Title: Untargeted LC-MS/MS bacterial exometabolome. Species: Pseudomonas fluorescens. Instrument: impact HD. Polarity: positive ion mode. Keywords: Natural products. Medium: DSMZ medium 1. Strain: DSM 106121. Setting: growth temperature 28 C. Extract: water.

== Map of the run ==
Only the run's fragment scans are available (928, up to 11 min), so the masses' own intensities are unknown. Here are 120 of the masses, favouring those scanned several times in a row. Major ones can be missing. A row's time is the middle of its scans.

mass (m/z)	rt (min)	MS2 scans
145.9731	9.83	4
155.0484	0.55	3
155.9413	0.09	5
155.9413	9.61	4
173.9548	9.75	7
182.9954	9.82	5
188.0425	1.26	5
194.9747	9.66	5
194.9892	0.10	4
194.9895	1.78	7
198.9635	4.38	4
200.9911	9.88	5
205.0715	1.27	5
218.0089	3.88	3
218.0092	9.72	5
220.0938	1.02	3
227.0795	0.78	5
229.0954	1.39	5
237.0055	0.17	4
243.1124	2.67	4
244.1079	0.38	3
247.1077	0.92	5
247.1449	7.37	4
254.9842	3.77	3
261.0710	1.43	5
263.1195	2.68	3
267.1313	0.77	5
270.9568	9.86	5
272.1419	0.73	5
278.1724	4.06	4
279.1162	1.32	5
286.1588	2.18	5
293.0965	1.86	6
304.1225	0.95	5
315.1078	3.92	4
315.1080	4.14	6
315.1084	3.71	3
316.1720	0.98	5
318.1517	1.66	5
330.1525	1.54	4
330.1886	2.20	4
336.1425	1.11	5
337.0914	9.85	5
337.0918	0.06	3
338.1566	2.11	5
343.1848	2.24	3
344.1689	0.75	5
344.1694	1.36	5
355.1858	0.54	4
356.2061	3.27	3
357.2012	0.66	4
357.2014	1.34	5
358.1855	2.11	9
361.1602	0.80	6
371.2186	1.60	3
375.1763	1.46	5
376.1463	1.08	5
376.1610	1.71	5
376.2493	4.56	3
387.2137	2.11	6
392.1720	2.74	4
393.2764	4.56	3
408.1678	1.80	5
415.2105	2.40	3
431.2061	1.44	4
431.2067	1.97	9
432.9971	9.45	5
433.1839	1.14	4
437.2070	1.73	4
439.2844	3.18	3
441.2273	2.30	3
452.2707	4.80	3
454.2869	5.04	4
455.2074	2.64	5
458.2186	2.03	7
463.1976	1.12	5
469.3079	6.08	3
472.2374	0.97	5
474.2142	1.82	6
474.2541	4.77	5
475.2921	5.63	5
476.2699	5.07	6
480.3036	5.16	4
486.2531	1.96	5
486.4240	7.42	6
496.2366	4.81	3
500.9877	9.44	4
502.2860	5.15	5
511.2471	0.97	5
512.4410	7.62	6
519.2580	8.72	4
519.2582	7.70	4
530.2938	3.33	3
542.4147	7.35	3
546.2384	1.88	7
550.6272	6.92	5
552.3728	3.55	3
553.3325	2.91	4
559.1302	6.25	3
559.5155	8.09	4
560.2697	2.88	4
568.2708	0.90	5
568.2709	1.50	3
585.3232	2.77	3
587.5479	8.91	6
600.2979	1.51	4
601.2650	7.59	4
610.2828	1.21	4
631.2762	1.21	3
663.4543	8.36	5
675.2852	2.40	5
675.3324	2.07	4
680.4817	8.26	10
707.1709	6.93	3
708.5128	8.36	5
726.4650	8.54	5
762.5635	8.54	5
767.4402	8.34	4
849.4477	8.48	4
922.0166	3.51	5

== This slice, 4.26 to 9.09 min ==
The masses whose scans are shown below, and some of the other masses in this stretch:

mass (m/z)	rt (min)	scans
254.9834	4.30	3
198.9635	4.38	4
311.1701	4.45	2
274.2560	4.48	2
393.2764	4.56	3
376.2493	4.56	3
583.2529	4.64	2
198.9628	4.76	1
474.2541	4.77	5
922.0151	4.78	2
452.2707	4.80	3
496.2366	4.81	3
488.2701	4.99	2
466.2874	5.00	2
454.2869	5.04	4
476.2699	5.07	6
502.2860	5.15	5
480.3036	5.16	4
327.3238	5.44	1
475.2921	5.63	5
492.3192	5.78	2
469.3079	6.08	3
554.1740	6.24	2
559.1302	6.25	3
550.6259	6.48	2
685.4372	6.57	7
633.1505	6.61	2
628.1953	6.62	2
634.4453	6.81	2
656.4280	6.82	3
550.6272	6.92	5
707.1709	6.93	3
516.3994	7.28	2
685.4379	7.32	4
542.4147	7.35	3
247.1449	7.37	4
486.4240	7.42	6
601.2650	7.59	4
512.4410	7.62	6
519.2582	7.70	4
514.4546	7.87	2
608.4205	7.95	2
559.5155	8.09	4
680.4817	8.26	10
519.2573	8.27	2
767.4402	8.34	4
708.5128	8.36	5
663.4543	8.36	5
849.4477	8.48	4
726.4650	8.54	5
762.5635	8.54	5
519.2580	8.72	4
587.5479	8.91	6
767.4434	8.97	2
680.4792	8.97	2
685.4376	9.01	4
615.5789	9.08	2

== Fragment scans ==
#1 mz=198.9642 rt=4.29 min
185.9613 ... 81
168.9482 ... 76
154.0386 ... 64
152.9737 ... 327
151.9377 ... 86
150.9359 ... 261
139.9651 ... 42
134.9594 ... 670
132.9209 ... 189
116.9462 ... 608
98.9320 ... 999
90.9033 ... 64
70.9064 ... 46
Likely inorganic or metal-containing ion. (p = 0.80)

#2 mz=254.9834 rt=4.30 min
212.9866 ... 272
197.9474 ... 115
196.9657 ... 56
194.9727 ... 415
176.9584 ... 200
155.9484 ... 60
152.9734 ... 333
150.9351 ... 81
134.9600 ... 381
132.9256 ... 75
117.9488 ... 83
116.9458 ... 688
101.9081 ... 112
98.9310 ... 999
Likely inorganic or metal-containing ion. (p = 0.80)

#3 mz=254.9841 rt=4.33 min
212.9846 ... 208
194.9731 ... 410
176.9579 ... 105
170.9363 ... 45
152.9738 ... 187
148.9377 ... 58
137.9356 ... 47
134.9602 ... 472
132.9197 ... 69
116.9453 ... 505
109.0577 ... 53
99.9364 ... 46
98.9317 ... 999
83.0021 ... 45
Likely inorganic or metal-containing ion. (p = 0.80)

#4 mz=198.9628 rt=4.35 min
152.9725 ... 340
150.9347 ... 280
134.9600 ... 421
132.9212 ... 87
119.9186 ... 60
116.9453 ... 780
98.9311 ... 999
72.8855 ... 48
Likely inorganic or metal-containing ion. (p = 0.80)

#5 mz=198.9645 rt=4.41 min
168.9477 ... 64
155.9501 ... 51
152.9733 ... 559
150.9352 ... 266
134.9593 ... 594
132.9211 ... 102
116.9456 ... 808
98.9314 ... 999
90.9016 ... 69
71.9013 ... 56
Likely inorganic or metal-containing ion. (p = 0.80)

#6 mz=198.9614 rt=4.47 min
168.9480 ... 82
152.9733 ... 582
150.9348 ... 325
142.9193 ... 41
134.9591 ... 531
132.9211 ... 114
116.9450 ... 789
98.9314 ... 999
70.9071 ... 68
Likely inorganic or metal-containing ion. (p = 0.80)

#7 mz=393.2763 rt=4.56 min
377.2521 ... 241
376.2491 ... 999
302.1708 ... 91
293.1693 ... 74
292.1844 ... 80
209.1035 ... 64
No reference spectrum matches. Candidate ion formulas, none certain: C22H37N2O4+, score 0.84. Precursor loses NH3 to 376.2491.

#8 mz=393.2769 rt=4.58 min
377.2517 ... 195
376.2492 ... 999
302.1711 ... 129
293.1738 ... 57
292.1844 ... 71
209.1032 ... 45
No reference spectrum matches. Candidate ion formulas, none certain: C22H37N2O4+, score 0.82. If C22H37N2O4+: fragments: 376.2492 C22H34NO4+, 293.1738 C17H25O4+. Precursor loses NH3 to 376.2492.

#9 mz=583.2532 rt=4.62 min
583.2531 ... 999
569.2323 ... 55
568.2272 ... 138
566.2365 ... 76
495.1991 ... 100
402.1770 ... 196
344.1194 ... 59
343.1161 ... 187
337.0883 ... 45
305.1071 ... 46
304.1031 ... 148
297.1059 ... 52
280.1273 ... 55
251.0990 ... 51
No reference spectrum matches. Candidate ion formulas, none certain: C27H39N2O12+, score 0.22.

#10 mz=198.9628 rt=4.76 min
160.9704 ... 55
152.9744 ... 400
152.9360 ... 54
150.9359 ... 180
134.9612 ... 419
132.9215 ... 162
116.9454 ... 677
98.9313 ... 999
Likely inorganic or metal-containing ion. (p = 0.80)

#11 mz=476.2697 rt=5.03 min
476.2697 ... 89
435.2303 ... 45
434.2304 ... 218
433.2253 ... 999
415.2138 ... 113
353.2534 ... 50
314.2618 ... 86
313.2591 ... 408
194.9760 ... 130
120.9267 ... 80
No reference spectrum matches. Candidate ion formulas, none certain: C23H42NO7S+, score 0.17.

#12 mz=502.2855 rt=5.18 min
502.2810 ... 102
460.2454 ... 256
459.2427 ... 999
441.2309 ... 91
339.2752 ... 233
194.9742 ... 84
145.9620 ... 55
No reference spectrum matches. Candidate ion formulas, none certain: C25H44NO7S+, score 0.27.

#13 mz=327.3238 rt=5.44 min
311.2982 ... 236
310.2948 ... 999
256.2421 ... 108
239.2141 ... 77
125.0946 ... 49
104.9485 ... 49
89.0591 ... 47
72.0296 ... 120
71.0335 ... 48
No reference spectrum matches. No formula scored well. Precursor loses NH3 to 310.2948.

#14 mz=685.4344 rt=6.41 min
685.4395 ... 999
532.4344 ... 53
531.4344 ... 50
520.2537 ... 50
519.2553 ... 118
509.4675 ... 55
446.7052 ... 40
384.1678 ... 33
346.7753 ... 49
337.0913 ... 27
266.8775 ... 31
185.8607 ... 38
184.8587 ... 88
Tentative composition C42H63NaO4P+. This ion alone may not settle the call.

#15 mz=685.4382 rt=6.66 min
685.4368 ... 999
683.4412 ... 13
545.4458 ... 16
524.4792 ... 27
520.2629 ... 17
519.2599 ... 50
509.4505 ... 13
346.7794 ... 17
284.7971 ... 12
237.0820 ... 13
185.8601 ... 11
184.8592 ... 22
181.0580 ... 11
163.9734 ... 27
Tentative composition C42H63NaO4P+. This ion alone may not settle the call.

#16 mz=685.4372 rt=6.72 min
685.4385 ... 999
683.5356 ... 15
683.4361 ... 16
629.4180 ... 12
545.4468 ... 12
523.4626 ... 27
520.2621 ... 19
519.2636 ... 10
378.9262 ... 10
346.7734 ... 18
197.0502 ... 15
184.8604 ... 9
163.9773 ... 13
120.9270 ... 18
Composition C42H63NaO4P+; not identified further. This ion alone may not settle the call.

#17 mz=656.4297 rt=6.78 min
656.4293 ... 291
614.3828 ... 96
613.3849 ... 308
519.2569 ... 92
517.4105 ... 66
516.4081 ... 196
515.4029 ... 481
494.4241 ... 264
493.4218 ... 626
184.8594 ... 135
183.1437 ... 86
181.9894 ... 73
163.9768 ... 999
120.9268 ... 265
Tentative composition C33H64NNaO8P+. (p = 0.87). Likely class: Glycerophospholipids.
Peak formulas, by exact mass: 656.4293 = C33H64NNaO8P+ (precursor) | 614.3828 = C30H58NNaO8P+ | 613.3849 = C31H59NaO8P+

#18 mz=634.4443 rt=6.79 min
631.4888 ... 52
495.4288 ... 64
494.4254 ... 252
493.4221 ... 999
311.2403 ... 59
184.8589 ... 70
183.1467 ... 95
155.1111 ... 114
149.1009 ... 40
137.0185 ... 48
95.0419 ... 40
[M+H]+ of PE 28:1, C33H64NO8P (rule-based lipid annotation). Only the total of carbons and double bonds is known.
Peak formulas, by exact mass: 493.4221 = C31H57O4+

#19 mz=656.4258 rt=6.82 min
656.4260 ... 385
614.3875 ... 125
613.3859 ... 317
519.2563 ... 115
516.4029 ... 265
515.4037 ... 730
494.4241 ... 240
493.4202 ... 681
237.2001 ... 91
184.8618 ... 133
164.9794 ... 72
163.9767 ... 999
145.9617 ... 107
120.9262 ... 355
Appears at about the same time as scan 18, and the two masses fit one molecule, C33H64NO8P, as [M+H]+ there and [M+Na]+ here. The ion is then C33H64NNaO8P+.
Peak formulas, by exact mass: 656.4260 = C33H64NNaO8P+ (precursor) | 613.3859 = C31H59NaO8P+ | 515.4037 = C31H56NaO4+ | 145.9617 = CH2NNaO4P+

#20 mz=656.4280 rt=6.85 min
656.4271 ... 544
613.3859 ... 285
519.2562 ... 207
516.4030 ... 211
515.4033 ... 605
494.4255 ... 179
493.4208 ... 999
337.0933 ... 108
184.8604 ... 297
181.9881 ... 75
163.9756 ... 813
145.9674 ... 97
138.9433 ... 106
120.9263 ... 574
Appears at about the same time as scan 18, and the two masses fit one molecule, C33H64NO8P, as [M+H]+ there and [M+Na]+ here. Probably PE 28:1, C33H64NO8P, as [M+Na]+. (p = 0.86).
Peak formulas, by exact mass: 656.4271 = C33H64NNaO8P+ (precursor) | 613.3859 = C31H59NaO8P+ | 515.4033 = C31H56NaO4+ | 163.9756 = C3H3NO5P+ | 138.9433 = CO6P+

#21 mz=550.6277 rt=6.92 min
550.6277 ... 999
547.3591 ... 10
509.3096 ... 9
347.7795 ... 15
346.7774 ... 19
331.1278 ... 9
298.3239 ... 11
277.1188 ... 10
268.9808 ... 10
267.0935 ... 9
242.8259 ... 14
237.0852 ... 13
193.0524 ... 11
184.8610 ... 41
Likely inorganic or metal-containing ion. This scan alone may not settle the call. (p = 0.73)

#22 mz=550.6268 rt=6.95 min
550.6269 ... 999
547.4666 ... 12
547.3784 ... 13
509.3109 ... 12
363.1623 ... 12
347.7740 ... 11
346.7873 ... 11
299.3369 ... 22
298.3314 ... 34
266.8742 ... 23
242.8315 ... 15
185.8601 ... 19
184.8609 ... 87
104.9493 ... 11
Likely inorganic or metal-containing ion. This scan alone may not settle the call. (p = 0.76)

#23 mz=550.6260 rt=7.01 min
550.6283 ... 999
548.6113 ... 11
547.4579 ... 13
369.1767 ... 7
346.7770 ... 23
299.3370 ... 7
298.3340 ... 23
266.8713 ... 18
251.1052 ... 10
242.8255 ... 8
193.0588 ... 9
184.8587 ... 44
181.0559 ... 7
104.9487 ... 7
Likely inorganic or metal-containing ion. This scan alone may not settle the call. (p = 0.76)

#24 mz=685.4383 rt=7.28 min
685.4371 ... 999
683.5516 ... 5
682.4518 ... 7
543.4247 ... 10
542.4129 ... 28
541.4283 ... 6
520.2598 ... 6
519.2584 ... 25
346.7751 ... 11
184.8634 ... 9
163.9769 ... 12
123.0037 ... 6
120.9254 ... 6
Composition C42H63NaO4P+; not identified further. This ion alone may not settle the call.

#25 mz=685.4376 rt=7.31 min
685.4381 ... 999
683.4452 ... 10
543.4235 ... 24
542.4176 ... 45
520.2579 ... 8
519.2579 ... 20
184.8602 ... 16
Tentative composition C42H63NaO4P+. This ion alone may not settle the call.

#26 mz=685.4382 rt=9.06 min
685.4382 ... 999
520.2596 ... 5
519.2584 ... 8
Tentative composition C42H63NaO4P+. This ion alone may not settle the call.

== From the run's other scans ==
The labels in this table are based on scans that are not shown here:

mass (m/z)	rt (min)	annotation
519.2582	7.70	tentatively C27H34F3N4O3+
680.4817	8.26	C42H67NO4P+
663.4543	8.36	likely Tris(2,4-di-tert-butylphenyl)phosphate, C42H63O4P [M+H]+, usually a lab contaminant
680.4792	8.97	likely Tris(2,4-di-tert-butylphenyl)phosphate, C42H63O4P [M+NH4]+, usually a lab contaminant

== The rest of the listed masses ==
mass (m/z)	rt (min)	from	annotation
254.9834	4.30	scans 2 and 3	probably an inorganic or metal-containing ion
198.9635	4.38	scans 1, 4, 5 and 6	probably an inorganic or metal-containing ion
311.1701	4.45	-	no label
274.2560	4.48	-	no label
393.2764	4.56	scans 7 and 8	no label
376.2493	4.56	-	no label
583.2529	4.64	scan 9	no label
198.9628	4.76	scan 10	probably an inorganic or metal-containing ion
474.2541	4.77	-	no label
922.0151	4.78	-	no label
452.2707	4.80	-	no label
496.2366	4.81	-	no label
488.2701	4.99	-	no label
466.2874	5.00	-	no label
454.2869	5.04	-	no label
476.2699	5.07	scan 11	no label
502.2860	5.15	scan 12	no label
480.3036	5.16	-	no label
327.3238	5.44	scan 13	no label
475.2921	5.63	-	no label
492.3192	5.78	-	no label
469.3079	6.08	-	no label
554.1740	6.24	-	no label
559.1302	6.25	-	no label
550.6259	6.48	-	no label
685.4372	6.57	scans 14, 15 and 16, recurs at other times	tentatively C42H63NaO4P+ (perhaps background, or a peak's tail)
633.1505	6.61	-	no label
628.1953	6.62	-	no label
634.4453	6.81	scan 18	PE 28:1, C33H64NO8P [M+H]+
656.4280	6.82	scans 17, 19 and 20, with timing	probably [M+Na]+ of the molecule that gives 634.4453 (PE 28:1)
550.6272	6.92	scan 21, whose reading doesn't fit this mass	no label
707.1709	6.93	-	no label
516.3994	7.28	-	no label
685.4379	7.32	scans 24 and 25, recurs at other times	probably C42H63NaO4P+ (perhaps background, or a peak's tail)
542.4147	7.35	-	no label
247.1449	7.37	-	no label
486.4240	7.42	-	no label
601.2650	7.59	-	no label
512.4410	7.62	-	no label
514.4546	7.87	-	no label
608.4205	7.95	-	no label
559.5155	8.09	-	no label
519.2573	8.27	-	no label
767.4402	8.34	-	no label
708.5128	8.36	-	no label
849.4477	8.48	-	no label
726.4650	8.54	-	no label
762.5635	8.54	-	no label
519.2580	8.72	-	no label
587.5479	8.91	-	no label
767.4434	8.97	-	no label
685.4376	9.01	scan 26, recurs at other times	tentatively C42H63NaO4P+ (perhaps background, or a peak's tail)
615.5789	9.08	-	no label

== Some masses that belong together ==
- At 6.81 min, 2 masses probably come from one molecule, PE 28:1 (C33H64NO8P): 634.4453 [M+H]+ and 656.4280 [M+Na]+.